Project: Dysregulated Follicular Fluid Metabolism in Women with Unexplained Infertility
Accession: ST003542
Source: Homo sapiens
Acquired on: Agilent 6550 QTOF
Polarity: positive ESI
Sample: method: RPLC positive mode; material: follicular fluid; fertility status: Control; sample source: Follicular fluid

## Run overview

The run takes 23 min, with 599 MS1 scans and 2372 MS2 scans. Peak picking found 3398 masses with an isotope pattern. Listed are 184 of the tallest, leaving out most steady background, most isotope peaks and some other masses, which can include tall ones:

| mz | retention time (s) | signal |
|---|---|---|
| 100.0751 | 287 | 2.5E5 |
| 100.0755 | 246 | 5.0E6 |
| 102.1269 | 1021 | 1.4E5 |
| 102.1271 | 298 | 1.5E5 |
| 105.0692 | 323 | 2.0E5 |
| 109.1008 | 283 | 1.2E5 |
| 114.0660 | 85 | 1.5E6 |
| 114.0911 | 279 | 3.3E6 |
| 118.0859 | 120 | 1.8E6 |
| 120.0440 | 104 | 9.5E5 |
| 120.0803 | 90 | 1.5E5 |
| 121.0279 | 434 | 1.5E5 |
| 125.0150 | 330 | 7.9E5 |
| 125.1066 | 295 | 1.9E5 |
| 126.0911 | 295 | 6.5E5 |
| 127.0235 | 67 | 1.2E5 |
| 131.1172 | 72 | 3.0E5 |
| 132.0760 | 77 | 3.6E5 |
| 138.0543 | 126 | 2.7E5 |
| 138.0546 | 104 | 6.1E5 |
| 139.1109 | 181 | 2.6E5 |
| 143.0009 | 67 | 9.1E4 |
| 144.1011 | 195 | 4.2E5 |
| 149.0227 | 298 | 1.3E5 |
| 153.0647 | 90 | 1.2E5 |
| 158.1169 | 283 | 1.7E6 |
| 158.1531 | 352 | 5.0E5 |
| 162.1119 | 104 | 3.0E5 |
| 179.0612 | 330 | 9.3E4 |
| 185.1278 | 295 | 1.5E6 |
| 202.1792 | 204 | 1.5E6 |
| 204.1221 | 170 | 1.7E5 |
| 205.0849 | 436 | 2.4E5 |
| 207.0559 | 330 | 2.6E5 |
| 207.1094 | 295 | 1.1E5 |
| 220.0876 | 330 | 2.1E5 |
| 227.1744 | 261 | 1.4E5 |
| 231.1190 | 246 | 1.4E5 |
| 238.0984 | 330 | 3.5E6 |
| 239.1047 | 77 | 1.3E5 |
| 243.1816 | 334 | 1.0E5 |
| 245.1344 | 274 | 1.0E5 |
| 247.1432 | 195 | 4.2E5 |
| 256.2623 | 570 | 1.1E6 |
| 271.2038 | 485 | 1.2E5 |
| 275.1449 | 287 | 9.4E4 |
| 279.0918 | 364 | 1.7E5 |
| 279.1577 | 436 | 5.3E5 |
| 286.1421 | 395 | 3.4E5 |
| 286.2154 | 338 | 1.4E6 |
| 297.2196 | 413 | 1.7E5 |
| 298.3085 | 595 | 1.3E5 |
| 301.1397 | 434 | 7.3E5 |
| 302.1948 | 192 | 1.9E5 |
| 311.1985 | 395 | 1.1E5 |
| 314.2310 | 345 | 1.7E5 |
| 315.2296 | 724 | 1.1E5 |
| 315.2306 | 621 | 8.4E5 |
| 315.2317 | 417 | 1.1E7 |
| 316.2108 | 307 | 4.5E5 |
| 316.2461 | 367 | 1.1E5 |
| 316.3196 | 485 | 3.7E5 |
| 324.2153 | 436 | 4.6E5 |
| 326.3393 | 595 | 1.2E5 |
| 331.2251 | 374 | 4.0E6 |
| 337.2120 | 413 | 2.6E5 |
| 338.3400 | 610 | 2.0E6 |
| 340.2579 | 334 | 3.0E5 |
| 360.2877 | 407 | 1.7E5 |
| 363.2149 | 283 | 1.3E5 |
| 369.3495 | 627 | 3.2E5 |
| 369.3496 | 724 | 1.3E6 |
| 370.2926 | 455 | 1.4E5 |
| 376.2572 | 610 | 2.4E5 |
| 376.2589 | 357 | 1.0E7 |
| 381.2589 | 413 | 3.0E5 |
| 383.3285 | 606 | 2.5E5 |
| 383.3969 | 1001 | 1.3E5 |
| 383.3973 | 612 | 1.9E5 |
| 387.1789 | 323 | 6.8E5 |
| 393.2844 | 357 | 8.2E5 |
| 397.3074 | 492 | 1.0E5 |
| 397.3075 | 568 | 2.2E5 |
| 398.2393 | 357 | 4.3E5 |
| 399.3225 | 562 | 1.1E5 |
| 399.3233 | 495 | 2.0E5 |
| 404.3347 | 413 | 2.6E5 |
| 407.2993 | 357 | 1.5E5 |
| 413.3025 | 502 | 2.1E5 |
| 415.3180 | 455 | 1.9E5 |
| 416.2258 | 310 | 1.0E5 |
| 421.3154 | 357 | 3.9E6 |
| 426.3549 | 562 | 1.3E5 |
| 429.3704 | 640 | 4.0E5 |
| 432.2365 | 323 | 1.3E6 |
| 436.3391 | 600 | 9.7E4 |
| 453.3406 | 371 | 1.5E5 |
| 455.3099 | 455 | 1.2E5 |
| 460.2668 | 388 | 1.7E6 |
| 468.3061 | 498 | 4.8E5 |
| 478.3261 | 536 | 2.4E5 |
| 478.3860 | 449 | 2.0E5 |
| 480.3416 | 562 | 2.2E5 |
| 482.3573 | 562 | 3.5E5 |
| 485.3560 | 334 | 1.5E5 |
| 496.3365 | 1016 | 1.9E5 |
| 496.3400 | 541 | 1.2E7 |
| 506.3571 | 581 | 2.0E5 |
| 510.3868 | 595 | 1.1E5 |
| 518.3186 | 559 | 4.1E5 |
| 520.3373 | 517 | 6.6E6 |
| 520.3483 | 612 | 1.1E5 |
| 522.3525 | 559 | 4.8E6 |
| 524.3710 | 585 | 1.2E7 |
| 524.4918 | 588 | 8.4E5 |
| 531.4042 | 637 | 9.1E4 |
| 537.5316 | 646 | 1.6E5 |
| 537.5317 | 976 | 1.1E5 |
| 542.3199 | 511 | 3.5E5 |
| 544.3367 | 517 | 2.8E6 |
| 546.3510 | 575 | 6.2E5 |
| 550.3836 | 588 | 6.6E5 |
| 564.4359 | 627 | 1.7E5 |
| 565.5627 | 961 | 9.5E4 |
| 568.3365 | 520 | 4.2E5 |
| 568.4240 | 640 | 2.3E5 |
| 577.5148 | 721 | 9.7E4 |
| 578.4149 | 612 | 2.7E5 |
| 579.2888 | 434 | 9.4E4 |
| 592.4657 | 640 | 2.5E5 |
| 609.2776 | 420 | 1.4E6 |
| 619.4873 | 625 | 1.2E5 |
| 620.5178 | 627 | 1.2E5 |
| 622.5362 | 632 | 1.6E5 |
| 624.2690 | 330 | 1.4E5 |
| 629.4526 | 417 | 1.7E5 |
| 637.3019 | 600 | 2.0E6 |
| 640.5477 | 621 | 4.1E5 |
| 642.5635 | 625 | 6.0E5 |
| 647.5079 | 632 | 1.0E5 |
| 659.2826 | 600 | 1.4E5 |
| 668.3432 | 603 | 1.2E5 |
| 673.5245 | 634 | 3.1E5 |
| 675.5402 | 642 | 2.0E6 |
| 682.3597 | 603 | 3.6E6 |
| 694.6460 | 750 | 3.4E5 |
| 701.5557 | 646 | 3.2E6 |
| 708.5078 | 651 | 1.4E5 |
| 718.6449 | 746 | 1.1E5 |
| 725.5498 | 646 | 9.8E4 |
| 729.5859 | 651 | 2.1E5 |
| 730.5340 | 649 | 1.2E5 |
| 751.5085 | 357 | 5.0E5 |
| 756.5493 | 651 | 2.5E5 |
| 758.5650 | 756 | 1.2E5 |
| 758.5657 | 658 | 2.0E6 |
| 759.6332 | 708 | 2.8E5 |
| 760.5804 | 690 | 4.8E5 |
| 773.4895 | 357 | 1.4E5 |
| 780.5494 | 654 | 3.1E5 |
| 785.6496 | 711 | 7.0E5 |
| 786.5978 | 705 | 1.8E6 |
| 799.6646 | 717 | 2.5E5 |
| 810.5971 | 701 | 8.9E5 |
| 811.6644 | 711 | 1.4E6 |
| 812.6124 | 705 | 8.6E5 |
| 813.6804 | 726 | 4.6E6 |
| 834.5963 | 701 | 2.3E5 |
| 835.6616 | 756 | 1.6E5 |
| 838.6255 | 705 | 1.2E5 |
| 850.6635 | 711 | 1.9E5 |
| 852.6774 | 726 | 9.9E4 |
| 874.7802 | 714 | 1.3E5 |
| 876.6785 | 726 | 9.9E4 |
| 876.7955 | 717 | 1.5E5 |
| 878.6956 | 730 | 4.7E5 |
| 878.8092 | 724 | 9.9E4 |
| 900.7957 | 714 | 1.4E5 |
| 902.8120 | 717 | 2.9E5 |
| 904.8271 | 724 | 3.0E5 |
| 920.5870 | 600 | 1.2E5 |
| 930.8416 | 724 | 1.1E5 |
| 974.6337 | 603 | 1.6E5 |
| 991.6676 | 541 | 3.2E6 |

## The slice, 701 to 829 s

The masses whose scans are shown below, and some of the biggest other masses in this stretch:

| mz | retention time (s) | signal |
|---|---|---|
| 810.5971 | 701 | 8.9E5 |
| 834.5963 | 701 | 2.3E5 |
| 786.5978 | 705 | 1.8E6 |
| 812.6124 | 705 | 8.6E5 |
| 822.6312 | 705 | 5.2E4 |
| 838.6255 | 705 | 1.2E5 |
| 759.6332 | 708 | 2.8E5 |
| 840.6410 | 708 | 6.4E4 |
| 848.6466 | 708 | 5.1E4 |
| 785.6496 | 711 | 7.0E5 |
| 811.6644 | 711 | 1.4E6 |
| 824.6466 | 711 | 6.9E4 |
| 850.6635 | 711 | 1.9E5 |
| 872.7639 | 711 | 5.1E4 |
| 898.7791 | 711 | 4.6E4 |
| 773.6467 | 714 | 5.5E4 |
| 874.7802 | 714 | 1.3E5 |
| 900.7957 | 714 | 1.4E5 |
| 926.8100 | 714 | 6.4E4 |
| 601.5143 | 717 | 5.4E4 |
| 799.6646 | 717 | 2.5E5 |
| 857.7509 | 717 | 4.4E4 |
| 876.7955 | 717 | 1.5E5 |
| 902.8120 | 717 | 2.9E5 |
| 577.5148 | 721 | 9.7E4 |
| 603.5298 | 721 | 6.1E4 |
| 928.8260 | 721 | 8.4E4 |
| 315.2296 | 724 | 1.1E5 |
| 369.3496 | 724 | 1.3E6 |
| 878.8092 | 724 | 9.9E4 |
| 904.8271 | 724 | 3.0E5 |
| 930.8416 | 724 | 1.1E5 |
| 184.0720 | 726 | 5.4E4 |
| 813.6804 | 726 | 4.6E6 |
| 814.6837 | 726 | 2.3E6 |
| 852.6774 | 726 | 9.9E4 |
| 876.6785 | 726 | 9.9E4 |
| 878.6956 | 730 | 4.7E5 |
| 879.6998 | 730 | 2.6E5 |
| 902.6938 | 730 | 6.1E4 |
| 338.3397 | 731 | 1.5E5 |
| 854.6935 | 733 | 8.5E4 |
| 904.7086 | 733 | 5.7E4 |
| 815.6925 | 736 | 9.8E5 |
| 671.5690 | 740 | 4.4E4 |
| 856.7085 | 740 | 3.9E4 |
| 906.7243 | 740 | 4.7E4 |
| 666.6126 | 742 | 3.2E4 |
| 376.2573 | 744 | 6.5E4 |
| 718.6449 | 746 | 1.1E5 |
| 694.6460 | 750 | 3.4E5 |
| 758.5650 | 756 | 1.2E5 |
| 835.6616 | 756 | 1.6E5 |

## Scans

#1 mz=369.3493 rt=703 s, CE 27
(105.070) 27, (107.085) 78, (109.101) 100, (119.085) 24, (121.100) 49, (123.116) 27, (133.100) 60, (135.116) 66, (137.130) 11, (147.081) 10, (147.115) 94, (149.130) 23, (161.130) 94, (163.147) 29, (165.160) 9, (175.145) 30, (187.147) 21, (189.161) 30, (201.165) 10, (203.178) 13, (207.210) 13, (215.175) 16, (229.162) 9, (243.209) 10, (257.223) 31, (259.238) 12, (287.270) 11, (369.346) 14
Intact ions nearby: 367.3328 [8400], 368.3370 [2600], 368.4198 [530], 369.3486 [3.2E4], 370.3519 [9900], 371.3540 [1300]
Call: C27H45+; most likely C27H48O2 as [M+H-2H2O]+. No structure assigned. Confidence 0.81.
Structure candidates for C27H48O2 [M+H-2H2O]+, most likely first:
- 5-beta-cholestan-3-beta,6-beta-diol, CC(C)CCCC(C)C1CCC2C3CC(O)C4CC(O)CCC4(C)C3CCC12C, p=13%
- CC(C)CCCC(C)C1CCC2C3CCC4CC(O)CC(O)C4(C)C3CCC12C, p=6%
- 5beta-cholestane-3alpha,7alpha-diol, CC(C)CCCC(C)C1CCC2C3C(O)CC4CC(O)CCC4(C)C3CCC12C, p=5%
- 5alpha-Hydroxycholesterol, CC(C)CCCC(C)C1CCC2C3CCC4(O)CC(O)CCC4(C)C3CCC12C, p=5%
- other, p=71%
Peak formulas, by exact mass:
- 105.070 C8H9+
- 107.085 C8H11+
- 109.101 C8H13+
- 119.085 C9H11+
- 121.100 C9H13+
- 123.116 C9H15+
- 133.100 C10H13+
- 135.116 C10H15+
- 147.115 C11H15+
- 161.130 C12H17+
- 163.147 C12H19+
- 187.147 C14H19+
- 189.161 C14H21+
- 203.178 C15H23+
- 207.210 C15H27+
- 243.209 C18H27+
- 257.223 C19H29+
- 287.270 C21H35+ loss of C6H10
- 369.346 C27H45+ precursor

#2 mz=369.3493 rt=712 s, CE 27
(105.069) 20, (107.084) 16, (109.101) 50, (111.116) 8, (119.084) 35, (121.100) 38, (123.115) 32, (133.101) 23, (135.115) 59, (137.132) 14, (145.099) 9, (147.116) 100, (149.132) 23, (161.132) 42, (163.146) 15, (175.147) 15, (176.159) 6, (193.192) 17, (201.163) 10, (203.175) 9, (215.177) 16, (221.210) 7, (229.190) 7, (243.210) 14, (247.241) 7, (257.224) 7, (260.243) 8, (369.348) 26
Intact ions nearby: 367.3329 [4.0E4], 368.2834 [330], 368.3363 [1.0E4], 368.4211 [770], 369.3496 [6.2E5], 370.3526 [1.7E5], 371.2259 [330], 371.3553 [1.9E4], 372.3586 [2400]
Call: Ion formula C27H45+; adduct and structure open. Confidence 1.00.
Peak formulas, by exact mass:
- 105.069 C8H9+
- 109.101 C8H13+
- 111.116 C8H15+
- 119.084 C9H11+
- 121.100 C9H13+
- 133.101 C10H13+
- 135.115 C10H15+
- 137.132 C10H17+
- 147.116 C11H15+
- 149.132 C11H17+
- 161.132 C12H17+
- 163.146 C12H19+
- 175.147 C13H19+
- 201.163 C15H21+
- 243.210 C18H27+
- 247.241 C18H31+
- 257.224 C19H29+
- 369.348 C27H45+ precursor

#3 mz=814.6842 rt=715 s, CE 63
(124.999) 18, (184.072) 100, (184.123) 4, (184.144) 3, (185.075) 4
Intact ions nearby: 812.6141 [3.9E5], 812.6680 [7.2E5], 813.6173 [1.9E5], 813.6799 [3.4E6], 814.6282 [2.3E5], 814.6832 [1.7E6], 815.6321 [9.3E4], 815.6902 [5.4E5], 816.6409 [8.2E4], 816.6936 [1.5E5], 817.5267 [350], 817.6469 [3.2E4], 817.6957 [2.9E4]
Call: Lipid SM 42:2;O2 (C47H93N2O6P, [M+H]+); chains and positions are not fixed. The selected precursor is its M+1 isotope peak. Confidence 0.93.

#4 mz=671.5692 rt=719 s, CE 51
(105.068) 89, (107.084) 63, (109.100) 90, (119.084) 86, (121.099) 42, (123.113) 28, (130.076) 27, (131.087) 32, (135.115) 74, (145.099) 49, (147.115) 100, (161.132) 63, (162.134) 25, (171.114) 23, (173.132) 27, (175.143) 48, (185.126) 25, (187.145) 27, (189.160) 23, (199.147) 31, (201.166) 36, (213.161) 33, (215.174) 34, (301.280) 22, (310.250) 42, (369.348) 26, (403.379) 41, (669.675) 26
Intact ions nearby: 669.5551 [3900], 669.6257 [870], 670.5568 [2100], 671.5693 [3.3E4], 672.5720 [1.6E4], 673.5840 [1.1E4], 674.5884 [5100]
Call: Likely the lipid CE 18:2 (C45H76O2, [M+Na]+). Another ion of the same compound would help confirm this. Confidence 0.77.
Peak formulas, by exact mass:
- 107.084 C8H11+
- 109.100 C8H13+
- 119.084 C9H11+
- 121.099 C9H13+
- 130.076 C10H10+•
- 135.115 C10H15+
- 147.115 C11H15+
- 161.132 C12H17+
- 173.132 C13H17+
- 199.147 C15H19+

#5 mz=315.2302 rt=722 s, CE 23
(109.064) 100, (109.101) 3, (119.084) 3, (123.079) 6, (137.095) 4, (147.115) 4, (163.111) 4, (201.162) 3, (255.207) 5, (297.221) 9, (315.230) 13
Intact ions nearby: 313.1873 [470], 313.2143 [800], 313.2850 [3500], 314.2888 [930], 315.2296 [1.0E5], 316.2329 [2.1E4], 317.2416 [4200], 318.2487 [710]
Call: [M+H]+ of C21H30O2; best candidate, uncertain: progesterone, CC(=O)C1CCC2C3CCC4=CC(=O)CCC4(C)C3CCC12C. Confidence 0.58.
Structure candidates for C21H30O2 [M+H]+, most likely first:
- progesterone, CC(=O)C1CCC2C3CCC4=CC(=O)CCC4(C)C3CCC12C, p=58%
- C=C1CCC(O)CC1=CC=C1CCCC2(C)C(C(C)=O)CCC12, p=8%
- CC(=O)C1CCC2C1CCC1(C)C2CCC2=CC(=O)CCC21C, p=7%
- CC(C)C12CCC3C(CCC4=CC(=O)CCC43C)C1CCC2=O, p=4%
- other, p=23%
Peak formulas, by exact mass:
- 109.064 C7H9O+
- 123.079 C8H11O+
- 297.221 C21H29O+ loss of H2O
- 315.230 C21H31O2+ precursor

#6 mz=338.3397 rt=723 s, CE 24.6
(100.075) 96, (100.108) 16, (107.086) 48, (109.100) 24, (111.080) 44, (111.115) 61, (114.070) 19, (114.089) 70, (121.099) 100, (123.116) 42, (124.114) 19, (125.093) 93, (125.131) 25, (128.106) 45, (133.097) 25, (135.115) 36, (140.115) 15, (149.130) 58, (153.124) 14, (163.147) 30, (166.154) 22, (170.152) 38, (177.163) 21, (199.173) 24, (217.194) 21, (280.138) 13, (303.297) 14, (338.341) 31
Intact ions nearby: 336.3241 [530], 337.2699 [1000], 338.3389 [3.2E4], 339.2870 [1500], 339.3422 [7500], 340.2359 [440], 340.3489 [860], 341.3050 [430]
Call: Ion formula C22H44NO+; adduct and structure open. This scan alone may not settle the call.

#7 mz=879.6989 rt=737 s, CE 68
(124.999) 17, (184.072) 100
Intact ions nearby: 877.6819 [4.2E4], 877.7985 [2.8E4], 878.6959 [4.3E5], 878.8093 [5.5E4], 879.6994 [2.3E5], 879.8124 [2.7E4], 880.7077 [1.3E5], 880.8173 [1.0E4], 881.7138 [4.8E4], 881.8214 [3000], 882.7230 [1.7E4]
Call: A weak lead: PC O-44:5, C52H96NO7P, [M+H]+. The selected precursor is its M+1 isotope peak. Confidence 0.69.

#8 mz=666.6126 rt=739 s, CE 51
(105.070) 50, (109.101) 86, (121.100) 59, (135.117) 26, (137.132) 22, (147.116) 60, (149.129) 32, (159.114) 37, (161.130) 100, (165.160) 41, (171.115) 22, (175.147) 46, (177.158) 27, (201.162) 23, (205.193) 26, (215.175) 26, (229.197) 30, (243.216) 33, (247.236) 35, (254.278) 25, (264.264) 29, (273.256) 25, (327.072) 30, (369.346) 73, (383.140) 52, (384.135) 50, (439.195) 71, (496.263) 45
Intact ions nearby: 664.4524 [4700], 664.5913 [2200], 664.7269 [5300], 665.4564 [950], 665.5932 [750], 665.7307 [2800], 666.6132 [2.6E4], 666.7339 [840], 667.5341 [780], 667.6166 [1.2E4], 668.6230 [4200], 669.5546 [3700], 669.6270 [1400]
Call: This mass peaks at the same time as that of scan 4, and together they fit one molecule, C45H76O2, as [M+Na]+ there and [M+NH4]+ here. That would make the ion C45H80NO2+.

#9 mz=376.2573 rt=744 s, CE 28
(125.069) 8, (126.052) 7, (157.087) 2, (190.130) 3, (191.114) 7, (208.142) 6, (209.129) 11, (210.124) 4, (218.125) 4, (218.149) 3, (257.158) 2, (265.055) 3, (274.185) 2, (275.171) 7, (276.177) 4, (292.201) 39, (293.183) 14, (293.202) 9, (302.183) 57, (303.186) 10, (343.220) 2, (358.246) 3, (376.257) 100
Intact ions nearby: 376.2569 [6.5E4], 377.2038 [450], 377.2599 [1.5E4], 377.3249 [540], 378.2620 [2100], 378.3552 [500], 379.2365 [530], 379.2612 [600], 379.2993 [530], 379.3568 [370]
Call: Ion formula probably C21H34N3O3+. This scan alone may not settle the call. Confidence 0.73.
Structure candidates for C21H33N3O3 [M+H]+, most likely first:
- CC(C)(C)C(=O)Nc1cc(NC(=O)C(C)(C)C)cc(NC(=O)C(C)(C)C)c1, p=24%
- other, p=76%
Peak formulas, by exact mass:
- 125.069 C6H9N2O+
- 218.149 C9H20N3O3+
- 292.201 C16H26N3O2+ loss of C5H8O
- 293.183 C16H25N2O3+ loss of C5H9N
- 302.183 C17H24N3O2+ loss of C4H10O
- 358.246 C21H32N3O2+ loss of H2O
- 376.257 C21H34N3O3+ precursor

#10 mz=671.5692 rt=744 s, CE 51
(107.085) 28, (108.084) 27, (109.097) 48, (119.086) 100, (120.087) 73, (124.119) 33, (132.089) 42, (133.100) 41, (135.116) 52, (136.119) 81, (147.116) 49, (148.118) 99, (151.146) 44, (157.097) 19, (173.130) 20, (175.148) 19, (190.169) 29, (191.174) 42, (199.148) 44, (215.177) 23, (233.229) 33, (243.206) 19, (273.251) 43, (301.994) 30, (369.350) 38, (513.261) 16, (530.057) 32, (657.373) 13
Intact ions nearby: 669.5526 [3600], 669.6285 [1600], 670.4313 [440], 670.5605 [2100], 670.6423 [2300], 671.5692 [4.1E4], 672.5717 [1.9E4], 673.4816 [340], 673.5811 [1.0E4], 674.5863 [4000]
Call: Ion formula C45H76NaO2+; adduct and structure open. Another ion of the same compound would help confirm this.

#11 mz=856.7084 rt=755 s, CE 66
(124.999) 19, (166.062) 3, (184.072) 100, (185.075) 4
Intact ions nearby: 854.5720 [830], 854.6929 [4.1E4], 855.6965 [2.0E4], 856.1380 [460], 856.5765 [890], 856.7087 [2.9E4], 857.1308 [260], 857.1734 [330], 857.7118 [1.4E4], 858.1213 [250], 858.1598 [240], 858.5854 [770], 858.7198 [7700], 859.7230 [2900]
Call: ether phosphatidylcholine; PC O-42:2; C50H98NO7P; [M+H]+. Only the total of carbons and double bonds is known.
Peak formulas, by exact mass:
- 124.999 C2H6O4P+
- 184.072 C5H15NO4P+

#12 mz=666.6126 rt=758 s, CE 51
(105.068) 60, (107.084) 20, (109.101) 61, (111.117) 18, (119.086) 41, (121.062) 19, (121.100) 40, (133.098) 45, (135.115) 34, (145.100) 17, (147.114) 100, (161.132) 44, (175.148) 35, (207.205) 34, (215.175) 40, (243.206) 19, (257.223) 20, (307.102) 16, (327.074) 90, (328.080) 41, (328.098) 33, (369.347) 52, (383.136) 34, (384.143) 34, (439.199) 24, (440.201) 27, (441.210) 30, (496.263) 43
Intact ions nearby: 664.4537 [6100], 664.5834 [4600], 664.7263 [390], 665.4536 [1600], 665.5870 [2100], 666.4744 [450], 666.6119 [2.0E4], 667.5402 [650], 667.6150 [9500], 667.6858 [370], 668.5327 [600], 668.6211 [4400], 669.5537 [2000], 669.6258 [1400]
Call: This mass peaks at the same time as that of scan 4, and together they fit one molecule, C45H76O2, as [M+Na]+ there and [M+NH4]+ here. cholesteryl ester; CE 18:2; C45H76O2; [M+NH4]+. The chain is known only by its carbons and double bonds.
Peak formulas, by exact mass:
- 109.101 C8H13+
- 111.117 C8H15+
- 119.086 C9H11+
- 121.100 C9H13+
- 135.115 C10H15+
- 145.100 C11H13+
- 161.132 C12H17+
- 175.148 C13H19+

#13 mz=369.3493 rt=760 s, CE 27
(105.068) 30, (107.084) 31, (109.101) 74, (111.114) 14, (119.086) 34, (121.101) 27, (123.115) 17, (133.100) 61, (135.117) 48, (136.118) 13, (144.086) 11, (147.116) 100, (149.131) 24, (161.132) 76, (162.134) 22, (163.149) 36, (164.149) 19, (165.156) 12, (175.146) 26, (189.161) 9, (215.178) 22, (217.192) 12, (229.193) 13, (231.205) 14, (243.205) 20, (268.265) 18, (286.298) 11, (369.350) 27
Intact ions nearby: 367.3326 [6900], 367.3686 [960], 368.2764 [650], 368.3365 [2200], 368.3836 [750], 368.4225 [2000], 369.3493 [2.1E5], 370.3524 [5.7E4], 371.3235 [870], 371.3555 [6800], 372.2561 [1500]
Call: Ion formula C27H45+; adduct and structure open. Possibly formed in the source. Confidence 1.00.
Peak formulas, by exact mass:
- 105.068 C8H9+
- 107.084 C8H11+
- 109.101 C8H13+
- 119.086 C9H11+
- 133.100 C10H13+
- 135.117 C10H15+
- 147.116 C11H15+
- 149.131 C11H17+
- 161.132 C12H17+
- 175.146 C13H19+
- 215.178 C16H23+
- 229.193 C17H25+
- 369.350 C27H45+ precursor

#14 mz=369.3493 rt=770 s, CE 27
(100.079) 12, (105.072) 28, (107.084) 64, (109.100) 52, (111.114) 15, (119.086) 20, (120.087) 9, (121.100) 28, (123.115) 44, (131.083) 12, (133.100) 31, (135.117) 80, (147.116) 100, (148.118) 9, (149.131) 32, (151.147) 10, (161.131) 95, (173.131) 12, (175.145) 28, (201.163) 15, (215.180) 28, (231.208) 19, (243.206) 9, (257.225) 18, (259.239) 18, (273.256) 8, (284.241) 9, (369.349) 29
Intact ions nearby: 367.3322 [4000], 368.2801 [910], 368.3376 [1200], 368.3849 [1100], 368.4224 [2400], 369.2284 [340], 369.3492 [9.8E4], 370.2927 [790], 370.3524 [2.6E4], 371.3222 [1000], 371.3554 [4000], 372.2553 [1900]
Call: Ion formula C27H45+; adduct and structure open. Confidence 1.00.
Peak formulas, by exact mass:
- 107.084 C8H11+
- 109.100 C8H13+
- 121.100 C9H13+
- 133.100 C10H13+
- 135.117 C10H15+
- 147.116 C11H15+
- 149.131 C11H17+
- 151.147 C11H19+
- 161.131 C12H17+
- 173.131 C13H17+
- 201.163 C15H21+
- 257.225 C19H29+
- 259.239 C19H31+
- 273.256 C20H33+ loss of C7H12
- 369.349 C27H45+ precursor

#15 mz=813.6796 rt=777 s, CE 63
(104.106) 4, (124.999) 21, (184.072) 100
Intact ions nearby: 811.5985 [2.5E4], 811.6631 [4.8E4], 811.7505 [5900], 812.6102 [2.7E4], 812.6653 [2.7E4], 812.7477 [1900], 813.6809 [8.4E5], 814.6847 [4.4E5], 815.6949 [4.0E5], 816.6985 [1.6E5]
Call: sphingomyelin; SM 42:2;O2; C47H93N2O6P; [M+H]+. Sum composition; the individual chains are not resolved.
Peak formulas, by exact mass:
- 124.999 C2H6O4P+
- 184.072 C5H15NO4P+

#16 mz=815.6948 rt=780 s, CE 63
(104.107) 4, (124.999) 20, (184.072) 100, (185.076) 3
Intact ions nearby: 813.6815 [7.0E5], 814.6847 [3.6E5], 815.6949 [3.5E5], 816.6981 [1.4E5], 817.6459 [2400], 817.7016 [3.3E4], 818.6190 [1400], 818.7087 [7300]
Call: Lipid: SM 42:1;O2 (C47H95N2O6P, [M+H]+).
Peak formulas, by exact mass:
- 104.107 C5H14NO+
- 124.999 C2H6O4P+
- 184.072 C5H15NO4P+

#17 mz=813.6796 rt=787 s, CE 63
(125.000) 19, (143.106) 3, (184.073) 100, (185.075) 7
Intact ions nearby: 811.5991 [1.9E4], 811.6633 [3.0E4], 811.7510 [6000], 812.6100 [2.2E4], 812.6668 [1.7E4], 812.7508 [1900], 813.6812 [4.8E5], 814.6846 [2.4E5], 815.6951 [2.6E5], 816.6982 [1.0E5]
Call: SM 42:2;O2, C47H93N2O6P, [M+H]+; sphingomyelin by its class-specific fragments.
Peak formulas, by exact mass:
- 125.000 C2H6O4P+
- 184.073 C5H15NO4P+

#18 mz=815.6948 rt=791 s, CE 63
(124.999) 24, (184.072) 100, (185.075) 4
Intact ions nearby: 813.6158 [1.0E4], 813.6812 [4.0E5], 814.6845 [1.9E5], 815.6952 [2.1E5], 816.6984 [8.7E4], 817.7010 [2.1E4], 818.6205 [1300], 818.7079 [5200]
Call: SM 42:1;O2, C47H95N2O6P, [M+H]+; sphingomyelin by its class-specific fragments. Sum composition; the individual chains are not resolved.
Peak formulas, by exact mass:
- 124.999 C2H6O4P+
- 184.072 C5H15NO4P+

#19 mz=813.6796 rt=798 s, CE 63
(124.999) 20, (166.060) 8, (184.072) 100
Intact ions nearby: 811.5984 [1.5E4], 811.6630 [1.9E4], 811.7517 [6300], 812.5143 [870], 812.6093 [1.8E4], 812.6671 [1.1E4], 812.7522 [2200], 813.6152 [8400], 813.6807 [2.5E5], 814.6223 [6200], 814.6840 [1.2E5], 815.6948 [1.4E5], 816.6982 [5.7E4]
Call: SM 42:2;O2, C47H93N2O6P, [M+H]+; sphingomyelin by its class-specific fragments.
Peak formulas, by exact mass:
- 124.999 C2H6O4P+
- 184.072 C5H15NO4P+

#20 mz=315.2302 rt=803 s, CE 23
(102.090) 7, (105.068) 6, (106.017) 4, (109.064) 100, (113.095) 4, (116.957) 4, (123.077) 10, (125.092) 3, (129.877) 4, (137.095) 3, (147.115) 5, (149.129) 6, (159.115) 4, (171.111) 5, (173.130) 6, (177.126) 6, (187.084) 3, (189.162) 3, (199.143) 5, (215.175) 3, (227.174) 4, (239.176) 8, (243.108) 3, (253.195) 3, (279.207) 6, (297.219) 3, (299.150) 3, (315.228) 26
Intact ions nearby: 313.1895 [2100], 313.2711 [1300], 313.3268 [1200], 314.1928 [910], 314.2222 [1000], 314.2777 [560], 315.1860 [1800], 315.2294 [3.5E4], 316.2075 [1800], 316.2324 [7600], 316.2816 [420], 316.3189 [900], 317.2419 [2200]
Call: Ion formula C21H31O2+; adduct and structure open. This scan alone may not settle the call. Confidence 0.98.
Peak formulas, by exact mass:
- 109.064 C7H9O+
- 159.115 C12H15+
- 177.126 C12H17O+
- 315.228 C21H31O2+ precursor

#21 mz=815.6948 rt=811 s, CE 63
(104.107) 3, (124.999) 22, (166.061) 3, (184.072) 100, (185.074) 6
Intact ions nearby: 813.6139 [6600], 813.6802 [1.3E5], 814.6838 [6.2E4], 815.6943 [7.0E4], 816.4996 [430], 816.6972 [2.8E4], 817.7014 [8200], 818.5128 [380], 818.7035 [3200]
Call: Level 3: SM 42:1;O2 | C47H95N2O6P | [M+H]+. Sum composition; the individual chains are not resolved.
Peak formulas, by exact mass:
- 124.999 C2H6O4P+
- 184.072 C5H15NO4P+

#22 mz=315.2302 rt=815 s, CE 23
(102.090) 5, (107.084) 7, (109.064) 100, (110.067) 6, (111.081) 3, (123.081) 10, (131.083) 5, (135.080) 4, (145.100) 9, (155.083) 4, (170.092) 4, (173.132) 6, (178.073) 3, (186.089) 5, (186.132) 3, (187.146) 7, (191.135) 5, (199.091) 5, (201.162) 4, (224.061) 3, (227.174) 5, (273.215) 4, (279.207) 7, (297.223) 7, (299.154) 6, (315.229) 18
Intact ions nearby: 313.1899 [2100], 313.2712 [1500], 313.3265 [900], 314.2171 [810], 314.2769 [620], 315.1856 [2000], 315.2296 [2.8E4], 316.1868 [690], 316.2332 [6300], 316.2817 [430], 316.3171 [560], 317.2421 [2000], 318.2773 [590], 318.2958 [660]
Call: Ion formula C21H31O2+; adduct and structure open. Confidence 1.00.
Peak formulas, by exact mass:
- 109.064 C7H9O+
- 123.081 C8H11O+
- 145.100 C11H13+
- 173.132 C13H17+
- 187.146 C14H19+
- 315.229 C21H31O2+ precursor

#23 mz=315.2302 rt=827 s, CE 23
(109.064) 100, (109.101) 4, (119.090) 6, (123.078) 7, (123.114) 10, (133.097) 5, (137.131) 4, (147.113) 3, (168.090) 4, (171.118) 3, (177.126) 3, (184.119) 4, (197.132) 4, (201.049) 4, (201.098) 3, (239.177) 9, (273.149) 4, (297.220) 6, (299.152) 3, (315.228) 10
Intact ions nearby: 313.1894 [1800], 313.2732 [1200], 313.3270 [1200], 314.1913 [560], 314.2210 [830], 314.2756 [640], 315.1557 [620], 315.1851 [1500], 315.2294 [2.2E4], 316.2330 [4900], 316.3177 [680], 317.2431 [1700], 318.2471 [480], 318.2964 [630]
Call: Ion formula C21H31O2+; adduct and structure open. Confidence 0.99. Class: Steroids and steroid derivatives.
Peak formulas, by exact mass:
- 109.064 C7H9O+
- 137.131 C10H17+
- 239.177 C18H23+ loss of C3H8O2
- 297.220 C21H29O+ loss of H2O
- 315.228 C21H31O2+ precursor

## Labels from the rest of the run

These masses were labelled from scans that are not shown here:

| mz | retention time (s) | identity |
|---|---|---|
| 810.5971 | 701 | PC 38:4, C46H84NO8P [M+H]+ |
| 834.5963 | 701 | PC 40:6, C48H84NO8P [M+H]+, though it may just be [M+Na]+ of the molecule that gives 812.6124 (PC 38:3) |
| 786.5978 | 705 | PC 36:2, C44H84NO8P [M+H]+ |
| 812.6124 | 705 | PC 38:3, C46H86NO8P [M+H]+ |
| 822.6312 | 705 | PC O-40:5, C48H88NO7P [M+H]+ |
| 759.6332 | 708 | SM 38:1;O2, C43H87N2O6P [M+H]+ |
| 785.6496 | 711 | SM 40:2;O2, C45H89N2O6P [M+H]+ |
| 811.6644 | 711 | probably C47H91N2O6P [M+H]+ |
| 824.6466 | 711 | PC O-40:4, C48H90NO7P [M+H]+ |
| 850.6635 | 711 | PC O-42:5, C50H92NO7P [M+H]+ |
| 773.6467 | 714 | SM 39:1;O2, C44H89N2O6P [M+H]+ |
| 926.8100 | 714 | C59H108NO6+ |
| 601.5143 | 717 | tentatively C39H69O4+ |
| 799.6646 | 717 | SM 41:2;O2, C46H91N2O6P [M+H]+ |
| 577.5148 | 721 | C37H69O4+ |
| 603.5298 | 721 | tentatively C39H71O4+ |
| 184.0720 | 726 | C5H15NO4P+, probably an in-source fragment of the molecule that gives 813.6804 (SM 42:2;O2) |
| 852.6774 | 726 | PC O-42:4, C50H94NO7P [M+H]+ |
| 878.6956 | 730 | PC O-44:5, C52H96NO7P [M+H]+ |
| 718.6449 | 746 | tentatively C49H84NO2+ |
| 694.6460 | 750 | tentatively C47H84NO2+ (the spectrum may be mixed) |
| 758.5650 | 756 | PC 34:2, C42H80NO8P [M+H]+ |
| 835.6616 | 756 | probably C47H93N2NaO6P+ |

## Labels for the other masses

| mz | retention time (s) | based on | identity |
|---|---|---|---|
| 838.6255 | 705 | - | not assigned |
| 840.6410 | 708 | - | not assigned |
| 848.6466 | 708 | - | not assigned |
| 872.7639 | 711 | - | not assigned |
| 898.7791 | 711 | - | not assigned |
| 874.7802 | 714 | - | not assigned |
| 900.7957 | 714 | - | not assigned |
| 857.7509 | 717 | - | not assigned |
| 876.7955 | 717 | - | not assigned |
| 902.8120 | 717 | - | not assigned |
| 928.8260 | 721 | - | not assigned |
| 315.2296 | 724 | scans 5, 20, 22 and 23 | tentatively progesterone, C21H30O2 [M+H]+ |
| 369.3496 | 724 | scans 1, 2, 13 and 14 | probably C27H48O2 [M+H-2H2O]+ |
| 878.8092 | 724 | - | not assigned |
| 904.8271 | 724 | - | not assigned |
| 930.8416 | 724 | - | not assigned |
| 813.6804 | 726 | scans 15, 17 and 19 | SM 42:2;O2, C47H93N2O6P [M+H]+ |
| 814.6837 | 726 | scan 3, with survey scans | probably an isotope peak of 813.6804 |
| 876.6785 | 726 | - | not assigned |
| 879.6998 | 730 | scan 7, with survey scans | probably an isotope peak of 878.6956 |
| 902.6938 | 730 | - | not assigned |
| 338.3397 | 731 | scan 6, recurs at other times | probably C22H44NO+ (perhaps background, or a peak's tail) |
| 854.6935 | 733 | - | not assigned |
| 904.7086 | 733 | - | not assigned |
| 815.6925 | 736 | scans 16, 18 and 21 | SM 42:1;O2, C47H95N2O6P [M+H]+ |
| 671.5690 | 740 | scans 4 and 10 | likely CE 18:2, C45H76O2 [M+Na]+ |
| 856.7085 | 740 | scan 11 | PC O-42:2, C50H98NO7P [M+H]+ |
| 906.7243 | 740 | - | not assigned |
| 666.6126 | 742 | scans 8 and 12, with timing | probably [M+NH4]+ of the molecule that gives 671.5690 (likely CE 18:2) |
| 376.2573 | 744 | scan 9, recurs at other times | tentatively C21H34N3O3+ (perhaps background, or a peak's tail) |

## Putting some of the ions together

- At 726 s, 2 masses probably come from one molecule, SM 42:2;O2 (C47H93N2O6P): 813.6804 [M+H]+ and 184.0720 fragment.
- At 740 s, 2 masses probably come from one molecule, likely CE 18:2 (C45H76O2): 671.5690 [M+Na]+ and 666.6126 [M+NH4]+.